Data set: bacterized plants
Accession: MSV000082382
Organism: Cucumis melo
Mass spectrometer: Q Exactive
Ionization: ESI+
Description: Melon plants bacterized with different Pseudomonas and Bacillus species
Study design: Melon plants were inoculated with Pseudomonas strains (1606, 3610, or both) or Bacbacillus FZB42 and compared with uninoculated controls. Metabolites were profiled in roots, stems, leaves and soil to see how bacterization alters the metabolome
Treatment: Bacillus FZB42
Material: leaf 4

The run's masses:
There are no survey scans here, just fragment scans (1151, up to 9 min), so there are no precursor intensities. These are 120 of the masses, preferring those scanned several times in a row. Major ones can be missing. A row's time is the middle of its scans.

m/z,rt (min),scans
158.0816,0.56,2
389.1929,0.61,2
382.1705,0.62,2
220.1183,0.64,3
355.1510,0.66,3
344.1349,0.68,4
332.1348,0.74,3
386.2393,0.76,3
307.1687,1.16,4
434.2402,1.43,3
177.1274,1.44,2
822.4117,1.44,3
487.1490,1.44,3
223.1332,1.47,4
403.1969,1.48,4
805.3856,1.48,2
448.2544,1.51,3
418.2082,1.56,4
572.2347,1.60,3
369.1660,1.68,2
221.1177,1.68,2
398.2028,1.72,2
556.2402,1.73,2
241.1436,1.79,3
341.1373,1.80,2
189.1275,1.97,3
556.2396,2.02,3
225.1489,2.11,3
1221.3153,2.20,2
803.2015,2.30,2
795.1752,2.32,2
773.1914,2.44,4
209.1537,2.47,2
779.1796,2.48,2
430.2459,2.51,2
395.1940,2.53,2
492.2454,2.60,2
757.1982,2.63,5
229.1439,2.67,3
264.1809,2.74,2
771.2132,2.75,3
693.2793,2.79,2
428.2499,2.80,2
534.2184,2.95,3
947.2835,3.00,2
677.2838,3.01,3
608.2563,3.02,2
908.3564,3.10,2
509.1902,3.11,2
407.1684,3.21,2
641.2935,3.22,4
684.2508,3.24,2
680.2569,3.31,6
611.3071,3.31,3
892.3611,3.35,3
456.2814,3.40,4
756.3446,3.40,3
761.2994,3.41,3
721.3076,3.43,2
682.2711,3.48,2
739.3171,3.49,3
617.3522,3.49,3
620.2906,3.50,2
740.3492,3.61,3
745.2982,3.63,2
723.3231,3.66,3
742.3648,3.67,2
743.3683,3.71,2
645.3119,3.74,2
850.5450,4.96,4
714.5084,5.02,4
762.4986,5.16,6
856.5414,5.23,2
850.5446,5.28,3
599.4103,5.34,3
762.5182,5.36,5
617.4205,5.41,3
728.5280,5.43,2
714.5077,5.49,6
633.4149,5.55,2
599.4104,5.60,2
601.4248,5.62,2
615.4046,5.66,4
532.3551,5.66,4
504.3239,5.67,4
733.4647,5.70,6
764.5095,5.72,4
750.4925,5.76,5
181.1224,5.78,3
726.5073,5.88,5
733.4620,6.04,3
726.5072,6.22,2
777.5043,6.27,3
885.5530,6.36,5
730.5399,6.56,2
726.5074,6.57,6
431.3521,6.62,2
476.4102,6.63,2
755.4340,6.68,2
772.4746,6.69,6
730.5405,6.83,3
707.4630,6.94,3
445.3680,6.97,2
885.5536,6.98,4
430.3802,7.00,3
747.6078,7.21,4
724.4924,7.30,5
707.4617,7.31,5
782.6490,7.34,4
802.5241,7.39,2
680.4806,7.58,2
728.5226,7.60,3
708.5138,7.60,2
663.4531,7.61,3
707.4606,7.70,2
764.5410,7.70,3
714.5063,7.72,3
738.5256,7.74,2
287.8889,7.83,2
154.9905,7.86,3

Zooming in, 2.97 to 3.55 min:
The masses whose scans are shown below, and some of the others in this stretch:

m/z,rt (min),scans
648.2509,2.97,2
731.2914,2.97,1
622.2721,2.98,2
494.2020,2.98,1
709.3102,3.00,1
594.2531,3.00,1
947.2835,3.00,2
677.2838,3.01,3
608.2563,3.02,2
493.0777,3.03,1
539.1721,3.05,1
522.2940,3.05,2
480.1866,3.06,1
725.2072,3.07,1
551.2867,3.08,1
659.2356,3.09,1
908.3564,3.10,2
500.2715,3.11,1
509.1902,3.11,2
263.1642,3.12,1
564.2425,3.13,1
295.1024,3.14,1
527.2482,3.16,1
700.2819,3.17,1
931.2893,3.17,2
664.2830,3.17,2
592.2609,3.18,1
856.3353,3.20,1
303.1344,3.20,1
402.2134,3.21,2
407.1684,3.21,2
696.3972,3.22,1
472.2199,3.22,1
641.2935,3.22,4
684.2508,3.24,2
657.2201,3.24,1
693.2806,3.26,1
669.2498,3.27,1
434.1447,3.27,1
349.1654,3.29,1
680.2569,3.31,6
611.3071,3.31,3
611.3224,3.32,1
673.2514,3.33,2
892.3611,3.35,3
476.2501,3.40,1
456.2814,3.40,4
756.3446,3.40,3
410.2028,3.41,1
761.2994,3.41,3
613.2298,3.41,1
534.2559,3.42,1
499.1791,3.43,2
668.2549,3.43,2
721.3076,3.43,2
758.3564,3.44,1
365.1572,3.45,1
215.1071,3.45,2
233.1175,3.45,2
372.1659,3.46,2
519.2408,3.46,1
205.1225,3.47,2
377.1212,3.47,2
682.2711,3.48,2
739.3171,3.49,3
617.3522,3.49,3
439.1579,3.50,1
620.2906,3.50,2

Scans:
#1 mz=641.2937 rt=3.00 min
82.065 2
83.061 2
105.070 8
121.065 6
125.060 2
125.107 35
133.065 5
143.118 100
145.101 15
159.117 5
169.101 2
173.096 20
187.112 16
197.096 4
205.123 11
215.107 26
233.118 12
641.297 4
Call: Fragments with one fitting formula: 145.101 C11H13+, 143.118 C7H15N2O+, 125.107 C7H13N2+, 121.065 C8H9O+, 105.070 C8H9+. Ranked ion formulas (unconfirmed): C30H45N2O13+, score 0.14. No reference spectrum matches.

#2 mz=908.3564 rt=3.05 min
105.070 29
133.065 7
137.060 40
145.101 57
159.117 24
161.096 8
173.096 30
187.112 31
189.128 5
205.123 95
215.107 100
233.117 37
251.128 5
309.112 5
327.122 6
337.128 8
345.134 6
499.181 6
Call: Fragments with one fitting formula: 159.117 C12H15+, 145.101 C11H13+, 105.070 C8H9+. Formula: undetermined. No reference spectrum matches.

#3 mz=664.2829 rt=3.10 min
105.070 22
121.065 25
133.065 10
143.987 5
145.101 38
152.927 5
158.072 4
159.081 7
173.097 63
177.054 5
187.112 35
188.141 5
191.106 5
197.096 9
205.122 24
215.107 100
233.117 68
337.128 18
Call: C29H46NO16+; most likely C29H42O16 as [M+NH4]+. No structure assigned. Estimated probability 0.94.
Peak assignments:
  105.070: C8H9+
  121.065: C8H9O+
  133.065: C9H9O+
  145.101: C11H13+
  159.081: C11H11O+
  173.097: C12H13O+
  187.112: C13H15O+
  191.106: C12H15O2+
  197.096: C14H13O+
  205.122: C13H17O2+
  215.107: C14H15O2+
  233.117: C14H17O3+
  337.128: C17H21O7+

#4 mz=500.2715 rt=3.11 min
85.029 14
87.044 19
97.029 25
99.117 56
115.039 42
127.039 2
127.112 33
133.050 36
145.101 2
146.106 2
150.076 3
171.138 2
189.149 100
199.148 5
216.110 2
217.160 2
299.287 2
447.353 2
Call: C21H42NO12+; most likely C21H38O12 as [M+NH4]+. No structure assigned. Estimated probability 0.93.
Peak assignments:
  85.029: C4H5O2+
  87.044: C4H7O2+
  97.029: C5H5O2+
  99.117: C7H15+
  115.039: C5H7O3+
  127.112: C8H15O+
  133.050: C5H9O4+
  189.149: C10H21O3+
  199.148: C15H19+

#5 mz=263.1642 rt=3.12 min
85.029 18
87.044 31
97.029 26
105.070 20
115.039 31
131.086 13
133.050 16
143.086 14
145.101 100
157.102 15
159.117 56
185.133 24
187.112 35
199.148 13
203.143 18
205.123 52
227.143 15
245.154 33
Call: Ion formula C16H23O3+; adduct and structure open. Estimated probability 0.99.
Peak assignments:
  85.029: C4H5O2+
  87.044: C4H7O2+
  97.029: C5H5O2+
  105.070: C8H9+
  115.039: C5H7O3+
  131.086: C10H11+
  143.086: C11H11+
  145.101: C11H13+
  157.102: C12H13+
  159.117: C12H15+
  185.133: C14H17+
  187.112: C13H15O+
  199.148: C15H19+
  203.143: C14H19O+
  205.123: C13H17O2+
  227.143: C16H19O+
  245.154: C16H21O2+

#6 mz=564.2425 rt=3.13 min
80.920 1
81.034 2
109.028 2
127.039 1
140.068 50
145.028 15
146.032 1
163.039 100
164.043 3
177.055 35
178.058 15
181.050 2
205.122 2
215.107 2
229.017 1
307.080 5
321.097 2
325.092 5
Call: C28H38NO11+; most likely C28H34O11 as [M+NH4]+. No structure assigned. Estimated probability 0.76.
Peak assignments:
  145.028: C9H5O2+
  163.039: C9H7O3+
  177.055: C10H9O3+
  307.080: C15H15O7+
  325.092: C15H17O8+

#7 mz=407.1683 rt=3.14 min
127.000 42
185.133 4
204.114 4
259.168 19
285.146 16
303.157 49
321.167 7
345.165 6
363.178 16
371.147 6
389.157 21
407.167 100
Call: C19H28NaO8+; most likely C19H28O8 as [M+Na]+. No structure assigned. Estimated probability 0.99.
Peak assignments:
  127.000: C3H4NaO4+
  185.133: C14H17+
  259.168: C15H24NaO2+
  285.146: C16H22NaO3+
  303.157: C16H24NaO4+
  321.167: C16H26NaO5+
  363.178: C18H28NaO6+
  389.157: C19H26NaO7+
  407.167: C19H28NaO8+ (precursor)

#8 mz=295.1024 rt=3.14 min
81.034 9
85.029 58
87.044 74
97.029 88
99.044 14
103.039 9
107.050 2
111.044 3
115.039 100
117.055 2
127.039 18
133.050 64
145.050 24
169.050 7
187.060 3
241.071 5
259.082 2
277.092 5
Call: Ion formula C11H19O9+; adduct and structure open. Estimated probability 1.00.
Peak assignments:
  81.034: C5H5O+
  85.029: C4H5O2+
  87.044: C4H7O2+
  97.029: C5H5O2+
  99.044: C5H7O2+
  103.039: C4H7O3+
  115.039: C5H7O3+
  127.039: C6H7O3+
  133.050: C5H9O4+
  145.050: C6H9O4+
  169.050: C8H9O4+
  241.071: C11H13O6+
  277.092: C11H17O8+

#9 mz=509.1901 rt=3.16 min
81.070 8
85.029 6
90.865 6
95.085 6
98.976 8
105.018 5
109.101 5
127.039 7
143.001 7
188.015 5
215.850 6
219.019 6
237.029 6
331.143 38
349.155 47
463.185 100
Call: Precursor loses CH2O2 to 463.185. Fragments with one fitting formula: 109.101 C8H13+, 105.018 C3H5O4+, 95.085 C7H11+, 85.029 C4H5O2+, 81.070 C6H9+. Formula: undetermined. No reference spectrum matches.

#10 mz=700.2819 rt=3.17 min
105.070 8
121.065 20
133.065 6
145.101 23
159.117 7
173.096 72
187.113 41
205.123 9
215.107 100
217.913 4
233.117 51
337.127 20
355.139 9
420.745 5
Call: Ranked ion formulas (unconfirmed): C32H46NO16+, score 0.85. Top candidate: [M+NH4]+ of C32H42O16. Assuming C32H46NO16+: assigned ions: 355.139 C17H23O8+, 337.127 C17H21O7+, 233.117 C14H17O3+, 215.107 C14H15O2+, 205.123 C13H17O2+, 187.113 C13H15O+, 173.096 C12H13O+, 159.117 C12H15+, 145.101 C11H13+, 133.065 C9H9O+, 121.065 C8H9O+, 105.070 C8H9+. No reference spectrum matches.

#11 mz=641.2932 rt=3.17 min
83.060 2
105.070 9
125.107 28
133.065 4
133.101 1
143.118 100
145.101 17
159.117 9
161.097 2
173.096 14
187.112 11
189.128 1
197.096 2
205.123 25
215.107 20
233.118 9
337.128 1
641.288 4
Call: Fragments with one fitting formula: 159.117 C12H15+, 145.101 C11H13+, 143.118 C7H15N2O+, 125.107 C7H13N2+, 105.070 C8H9+. Ranked ion formulas (unconfirmed): C30H45N2O13+, score 0.24. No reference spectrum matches.

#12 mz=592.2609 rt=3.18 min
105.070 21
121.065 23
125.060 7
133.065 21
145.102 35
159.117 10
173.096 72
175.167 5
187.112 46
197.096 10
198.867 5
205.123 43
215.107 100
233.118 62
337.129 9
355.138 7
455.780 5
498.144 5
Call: Ion formula C26H42NO14+; adduct and structure open. Estimated probability 0.95.
Peak assignments:
  105.070: C8H9+
  121.065: C8H9O+
  125.060: C7H9O2+
  133.065: C9H9O+
  145.102: C11H13+
  159.117: C12H15+
  173.096: C12H13O+
  187.112: C13H15O+
  197.096: C14H13O+
  205.123: C13H17O2+
  215.107: C14H15O2+
  233.118: C14H17O3+
  337.129: C17H21O7+
  355.138: C17H23O8+

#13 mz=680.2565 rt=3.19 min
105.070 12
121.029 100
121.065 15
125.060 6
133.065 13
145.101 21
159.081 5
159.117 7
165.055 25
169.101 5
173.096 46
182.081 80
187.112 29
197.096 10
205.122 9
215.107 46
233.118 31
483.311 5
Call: Ranked ion formulas (unconfirmed): C32H42NO15+, score 0.74. Top candidate: [M+NH4]+ of C32H38O15. Assuming C32H42NO15+: fragments: 233.118 C14H17O3+, 215.107 C14H15O2+, 205.122 C13H17O2+, 197.096 C14H13O+, 187.112 C13H15O+, 182.081 C9H12NO3+, 173.096 C12H13O+, 169.101 C13H13+, 165.055 C9H9O3+, 159.117 C12H15+, 159.081 C11H11O+, 145.101 C11H13+, 133.065 C9H9O+, 125.060 C7H9O2+, 121.065 C8H9O+, 121.029 C7H5O2+, 105.070 C8H9+. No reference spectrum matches.

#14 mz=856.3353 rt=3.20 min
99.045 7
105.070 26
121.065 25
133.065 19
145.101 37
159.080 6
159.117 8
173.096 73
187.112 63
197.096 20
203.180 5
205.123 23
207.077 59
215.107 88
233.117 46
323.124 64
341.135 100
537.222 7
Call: Fragments with one fitting formula: 159.117 C12H15+, 145.101 C11H13+, 121.065 C8H9O+, 105.070 C8H9+, 99.045 C5H7O2+. Formula: undetermined. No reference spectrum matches.

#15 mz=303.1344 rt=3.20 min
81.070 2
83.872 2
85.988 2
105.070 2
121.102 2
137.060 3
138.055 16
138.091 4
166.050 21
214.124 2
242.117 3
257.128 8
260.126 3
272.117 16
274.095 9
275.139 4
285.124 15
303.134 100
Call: C16H19N2O4+; most likely C16H18N2O4 as [M+H]+. No structure assigned. Estimated probability 0.85.
Peak assignments:
  81.070: C6H9+
  85.988: C2NO3+
  105.070: C8H9+
  121.102: C9H13+
  137.060: C8H9O2+
  138.055: C7H8NO2+
  138.091: C8H12NO+
  166.050: C8H8NO3+
  214.124: C14H16NO+
  242.117: C15H16NO2+
  257.128: C15H17N2O2+
  272.117: C15H16N2O3+•
  274.095: C14H14N2O4+•
  275.139: C15H19N2O3+
  285.124: C16H17N2O3+
  303.134: C16H19N2O4+ (precursor)

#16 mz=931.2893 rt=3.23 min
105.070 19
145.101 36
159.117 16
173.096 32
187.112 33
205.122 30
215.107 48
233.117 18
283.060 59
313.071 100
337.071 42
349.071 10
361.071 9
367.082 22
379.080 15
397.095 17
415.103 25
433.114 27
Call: Fragments with one fitting formula: 159.117 C12H15+, 145.101 C11H13+, 105.070 C8H9+. Formula: undetermined. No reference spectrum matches.

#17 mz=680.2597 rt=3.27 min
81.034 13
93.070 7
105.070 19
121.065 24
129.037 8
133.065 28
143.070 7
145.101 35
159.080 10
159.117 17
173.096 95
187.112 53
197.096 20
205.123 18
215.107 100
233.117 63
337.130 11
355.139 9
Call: Ranked ion formulas (unconfirmed): C25H46NO20+, score 0.80. Assuming C25H46NO20+: fragments: 355.139 C17H23O8+, 337.130 C17H21O7+, 233.117 C14H17O3+, 215.107 C14H15O2+, 205.123 C13H17O2+, 197.096 C14H13O+, 187.112 C13H15O+, 173.096 C12H13O+, 159.117 C12H15+, 159.080 C11H11O+, 145.101 C11H13+, 143.070 C7H11O3+, 133.065 C9H9O+, 121.065 C8H9O+, 105.070 C8H9+, 93.070 C7H9+, 81.034 C5H5O+. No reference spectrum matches.

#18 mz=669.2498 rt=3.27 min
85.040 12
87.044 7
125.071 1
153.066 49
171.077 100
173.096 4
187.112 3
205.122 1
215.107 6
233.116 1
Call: Ion C25H41N4O17+; neutral C25H40N4O17, RDBE 8; structure open.
Peak assignments:
  85.040: C3H5N2O+
  87.044: C4H7O2+
  153.066: C7H9N2O2+
  171.077: C7H11N2O3+
  173.096: C12H13O+
  215.107: C14H15O2+

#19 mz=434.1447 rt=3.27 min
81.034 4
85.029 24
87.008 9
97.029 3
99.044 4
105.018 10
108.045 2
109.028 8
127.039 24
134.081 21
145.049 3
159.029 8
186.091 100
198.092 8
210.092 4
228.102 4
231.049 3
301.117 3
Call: Ion formula C21H24NO9+; adduct and structure open. Estimated probability 0.94.
Peak assignments:
  81.034: C5H5O+
  85.029: C4H5O2+
  87.008: C3H3O3+
  105.018: C3H5O4+
  109.028: C6H5O2+
  127.039: C6H7O3+
  134.081: C5H12NO3+
  159.029: C6H7O5+
  186.091: C12H12NO+
  198.092: C13H12NO+
  210.092: C14H12NO+

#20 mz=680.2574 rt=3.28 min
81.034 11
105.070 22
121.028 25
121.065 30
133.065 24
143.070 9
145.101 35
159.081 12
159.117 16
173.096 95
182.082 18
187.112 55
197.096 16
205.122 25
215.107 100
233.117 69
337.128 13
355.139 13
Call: Fragments with one fitting formula: 159.117 C12H15+, 145.101 C11H13+, 121.065 C8H9O+, 105.070 C8H9+, 81.034 C5H5O+. Ranked ion formulas (unconfirmed): C32H42NO15+, score 0.37. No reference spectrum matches.

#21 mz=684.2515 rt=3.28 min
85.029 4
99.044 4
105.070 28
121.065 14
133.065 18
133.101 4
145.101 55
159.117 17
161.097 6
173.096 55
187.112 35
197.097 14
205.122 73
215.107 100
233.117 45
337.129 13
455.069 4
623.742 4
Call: Best ion formula, uncertain: C31H42NO16+. Estimated probability 0.66.
Peak assignments:
  105.070: C8H9+
  121.065: C8H9O+
  133.065: C9H9O+
  133.101: C10H13+
  145.101: C11H13+
  159.117: C12H15+
  161.097: C11H13O+
  173.096: C12H13O+
  187.112: C13H15O+
  197.097: C14H13O+
  205.122: C13H17O2+
  215.107: C14H15O2+
  233.117: C14H17O3+
  337.129: C17H21O7+

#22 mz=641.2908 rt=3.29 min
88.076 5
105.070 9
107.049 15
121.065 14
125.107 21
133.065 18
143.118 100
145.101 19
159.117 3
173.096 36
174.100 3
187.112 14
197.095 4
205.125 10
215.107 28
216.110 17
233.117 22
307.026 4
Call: Fragments with one fitting formula: 145.101 C11H13+, 143.118 C7H15N2O+, 125.107 C7H13N2+, 121.065 C8H9O+, 107.049 C7H7O+, 105.070 C8H9+. Ranked ion formulas (unconfirmed): C30H45N2O13+, score 0.17. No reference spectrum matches.

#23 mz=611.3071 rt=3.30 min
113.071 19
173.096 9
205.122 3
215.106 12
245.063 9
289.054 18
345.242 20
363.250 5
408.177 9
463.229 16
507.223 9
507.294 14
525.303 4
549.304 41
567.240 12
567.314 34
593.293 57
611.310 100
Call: Fragments with one fitting formula: 113.071 C5H9N2O+. Formula: undetermined. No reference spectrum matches.

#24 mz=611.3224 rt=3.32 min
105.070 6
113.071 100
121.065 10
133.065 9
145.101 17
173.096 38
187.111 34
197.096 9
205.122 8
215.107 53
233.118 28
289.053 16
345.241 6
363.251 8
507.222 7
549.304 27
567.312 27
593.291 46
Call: Fragments with one fitting formula: 145.101 C11H13+, 113.071 C5H9N2O+, 105.070 C8H9+. Formula: undetermined. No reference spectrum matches.

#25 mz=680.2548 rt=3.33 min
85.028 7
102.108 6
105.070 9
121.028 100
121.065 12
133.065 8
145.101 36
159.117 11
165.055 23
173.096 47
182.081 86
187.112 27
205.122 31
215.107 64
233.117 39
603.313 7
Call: Ranked ion formulas (unconfirmed): C32H42NO15+, score 0.75. Top candidate: [M+NH4]+ of C32H38O15. Assuming C32H42NO15+: fragments: 233.117 C14H17O3+, 215.107 C14H15O2+, 205.122 C13H17O2+, 187.112 C13H15O+, 182.081 C9H12NO3+, 173.096 C12H13O+, 165.055 C9H9O3+, 159.117 C12H15+, 145.101 C11H13+, 133.065 C9H9O+, 121.065 C8H9O+, 121.028 C7H5O2+, 105.070 C8H9+, 85.028 C4H5O2+. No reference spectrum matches.

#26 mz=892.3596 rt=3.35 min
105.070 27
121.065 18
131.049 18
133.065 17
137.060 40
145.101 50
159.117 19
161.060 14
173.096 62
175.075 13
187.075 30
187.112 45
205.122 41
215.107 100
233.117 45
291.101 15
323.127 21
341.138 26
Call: Best ion formula, uncertain: C43H58NO19+. This scan alone may not settle the call. Estimated probability 0.79.
Peak assignments:
  105.070: C8H9+
  121.065: C8H9O+
  131.049: C9H7O+
  133.065: C9H9O+
  137.060: C8H9O2+
  145.101: C11H13+
  159.117: C12H15+
  161.060: C10H9O2+
  173.096: C12H13O+
  175.075: C11H11O2+
  187.075: C12H11O2+
  187.112: C13H15O+
  205.122: C13H17O2+
  215.107: C14H15O2+
  233.117: C14H17O3+
  291.101: C19H15O3+
  323.127: C20H19O4+
  341.138: C20H21O5+

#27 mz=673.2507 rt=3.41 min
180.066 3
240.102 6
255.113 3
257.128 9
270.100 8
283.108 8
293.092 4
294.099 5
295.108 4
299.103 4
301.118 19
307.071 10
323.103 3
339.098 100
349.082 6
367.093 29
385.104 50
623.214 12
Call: C35H37N4O10+; most likely C35H36N4O10 as [M+H]+. No structure assigned. Estimated probability 0.96. Class: Tetrapyrroles and derivatives.
Peak assignments:
  240.102: C15H14NO2+
  257.128: C15H17N2O2+
  283.108: C16H15N2O3+
  295.108: C17H15N2O3+
  301.118: C16H17N2O4+
  307.071: C17H11N2O4+
  339.098: C18H15N2O5+
  349.082: C19H13N2O5+
  367.093: C19H15N2O6+
  385.104: C19H17N2O7+
  623.214: C34H31N4O8+

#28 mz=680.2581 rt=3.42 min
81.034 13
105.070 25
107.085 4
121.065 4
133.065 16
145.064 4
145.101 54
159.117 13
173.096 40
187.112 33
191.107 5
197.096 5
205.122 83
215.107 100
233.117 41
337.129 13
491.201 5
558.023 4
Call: Best ion formula, uncertain: C36H39N3NaO9+. Another ion of the same compound would help confirm this. Estimated probability 0.51.
Peak assignments:
  81.034: C5H5O+
  105.070: C8H9+
  133.065: C9H9O+
  145.101: C11H13+
  159.117: C12H15+
  173.096: C12H13O+
  187.112: C13H15O+
  191.107: C12H15O2+
  197.096: C14H13O+
  205.122: C13H17O2+
  215.107: C14H15O2+
  233.117: C14H17O3+
  337.129: C17H21O7+

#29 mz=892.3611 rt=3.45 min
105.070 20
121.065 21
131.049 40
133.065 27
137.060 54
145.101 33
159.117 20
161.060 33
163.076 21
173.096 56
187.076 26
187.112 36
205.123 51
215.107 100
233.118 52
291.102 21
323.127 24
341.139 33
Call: Best ion formula, uncertain: C43H58NO19+. Estimated probability 0.81.
Peak assignments:
  105.070: C8H9+
  121.065: C8H9O+
  131.049: C9H7O+
  133.065: C9H9O+
  137.060: C8H9O2+
  145.101: C11H13+
  159.117: C12H15+
  161.060: C10H9O2+
  163.076: C10H11O2+
  173.096: C12H13O+
  187.076: C12H11O2+
  187.112: C13H15O+
  205.123: C13H17O2+
  215.107: C14H15O2+
  233.118: C14H17O3+
  291.102: C19H15O3+
  323.127: C20H19O4+
  341.139: C20H21O5+

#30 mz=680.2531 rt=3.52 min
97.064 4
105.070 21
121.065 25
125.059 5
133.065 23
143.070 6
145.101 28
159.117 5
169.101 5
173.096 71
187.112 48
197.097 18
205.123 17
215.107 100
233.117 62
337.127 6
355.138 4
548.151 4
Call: Fragments with one fitting formula: 169.101 C13H13+, 159.117 C12H15+, 145.101 C11H13+, 105.070 C8H9+. Ranked ion formulas (unconfirmed): C25H47NO18P+, score 0.34; C32H42NO15+, score 0.09. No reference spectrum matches.

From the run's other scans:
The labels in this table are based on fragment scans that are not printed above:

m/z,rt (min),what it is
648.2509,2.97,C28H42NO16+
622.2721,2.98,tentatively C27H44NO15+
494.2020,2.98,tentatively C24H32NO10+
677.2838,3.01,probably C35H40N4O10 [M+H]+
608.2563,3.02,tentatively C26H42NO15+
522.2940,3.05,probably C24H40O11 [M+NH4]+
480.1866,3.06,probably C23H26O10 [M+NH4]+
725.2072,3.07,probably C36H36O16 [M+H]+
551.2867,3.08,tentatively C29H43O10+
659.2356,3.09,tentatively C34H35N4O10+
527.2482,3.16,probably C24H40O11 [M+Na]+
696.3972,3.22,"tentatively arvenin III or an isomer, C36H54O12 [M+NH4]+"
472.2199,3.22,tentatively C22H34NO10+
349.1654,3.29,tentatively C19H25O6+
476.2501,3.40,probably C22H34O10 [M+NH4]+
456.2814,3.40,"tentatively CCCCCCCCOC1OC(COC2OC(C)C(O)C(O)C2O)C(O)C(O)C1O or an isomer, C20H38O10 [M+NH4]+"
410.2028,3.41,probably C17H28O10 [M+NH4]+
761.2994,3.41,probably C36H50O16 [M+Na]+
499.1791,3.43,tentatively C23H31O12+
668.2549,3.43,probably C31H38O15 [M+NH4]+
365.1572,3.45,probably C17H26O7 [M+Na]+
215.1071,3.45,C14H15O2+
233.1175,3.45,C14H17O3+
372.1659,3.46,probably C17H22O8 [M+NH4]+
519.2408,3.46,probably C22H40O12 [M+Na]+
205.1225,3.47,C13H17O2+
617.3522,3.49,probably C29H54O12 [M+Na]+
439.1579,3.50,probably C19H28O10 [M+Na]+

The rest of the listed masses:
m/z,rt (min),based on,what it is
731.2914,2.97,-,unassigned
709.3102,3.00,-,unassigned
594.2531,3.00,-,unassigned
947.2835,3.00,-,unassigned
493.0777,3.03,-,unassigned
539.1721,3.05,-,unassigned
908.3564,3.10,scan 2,unassigned
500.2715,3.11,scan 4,probably C21H38O12 [M+NH4]+
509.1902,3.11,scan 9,unassigned
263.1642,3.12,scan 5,C16H23O3+
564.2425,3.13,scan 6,probably C28H34O11 [M+NH4]+
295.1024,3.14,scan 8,C11H19O9+
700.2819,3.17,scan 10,unassigned
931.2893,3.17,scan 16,unassigned
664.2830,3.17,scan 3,probably C29H42O16 [M+NH4]+
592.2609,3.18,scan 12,C26H42NO14+
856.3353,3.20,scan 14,unassigned
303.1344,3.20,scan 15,probably C16H18N2O4 [M+H]+
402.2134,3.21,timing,probably [M+NH4]+ of the molecule that gives 407.1684 (C19H28O8)
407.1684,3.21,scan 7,probably C19H28O8 [M+Na]+
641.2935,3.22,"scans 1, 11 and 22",unassigned
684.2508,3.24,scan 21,tentatively C31H42NO16+
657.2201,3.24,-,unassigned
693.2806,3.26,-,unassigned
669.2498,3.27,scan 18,C25H41N4O17+
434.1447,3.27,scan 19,C21H24NO9+
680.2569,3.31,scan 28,tentatively C36H39N3NaO9+
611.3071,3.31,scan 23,unassigned
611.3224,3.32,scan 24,unassigned
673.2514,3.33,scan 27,probably C35H36N4O10 [M+H]+
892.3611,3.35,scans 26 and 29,tentatively C43H58NO19+
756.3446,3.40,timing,probably [M+NH4]+ of the molecule that gives 761.2994 (C36H50O16)
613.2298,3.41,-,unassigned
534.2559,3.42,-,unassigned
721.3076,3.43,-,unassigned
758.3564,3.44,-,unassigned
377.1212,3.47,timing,probably [M+Na]+ of the molecule that gives 372.1659 (C17H22O8)
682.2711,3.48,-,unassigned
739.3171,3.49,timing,probably [M+H]+ of the molecule that gives 761.2994 (C36H50O16)
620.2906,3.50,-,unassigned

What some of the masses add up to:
- At 3.21 min, 2 masses probably come from one molecule, C19H28O8: 407.1684 [M+Na]+ and 402.2134 [M+NH4]+.
- At 3.41 min, 3 masses probably come from one molecule, C36H50O16: 761.2994 [M+Na]+, 739.3171 [M+H]+ and 756.3446 [M+NH4]+.
- At 3.46 min, 2 masses probably come from one molecule, C17H22O8: 372.1659 [M+NH4]+ and 377.1212 [M+Na]+.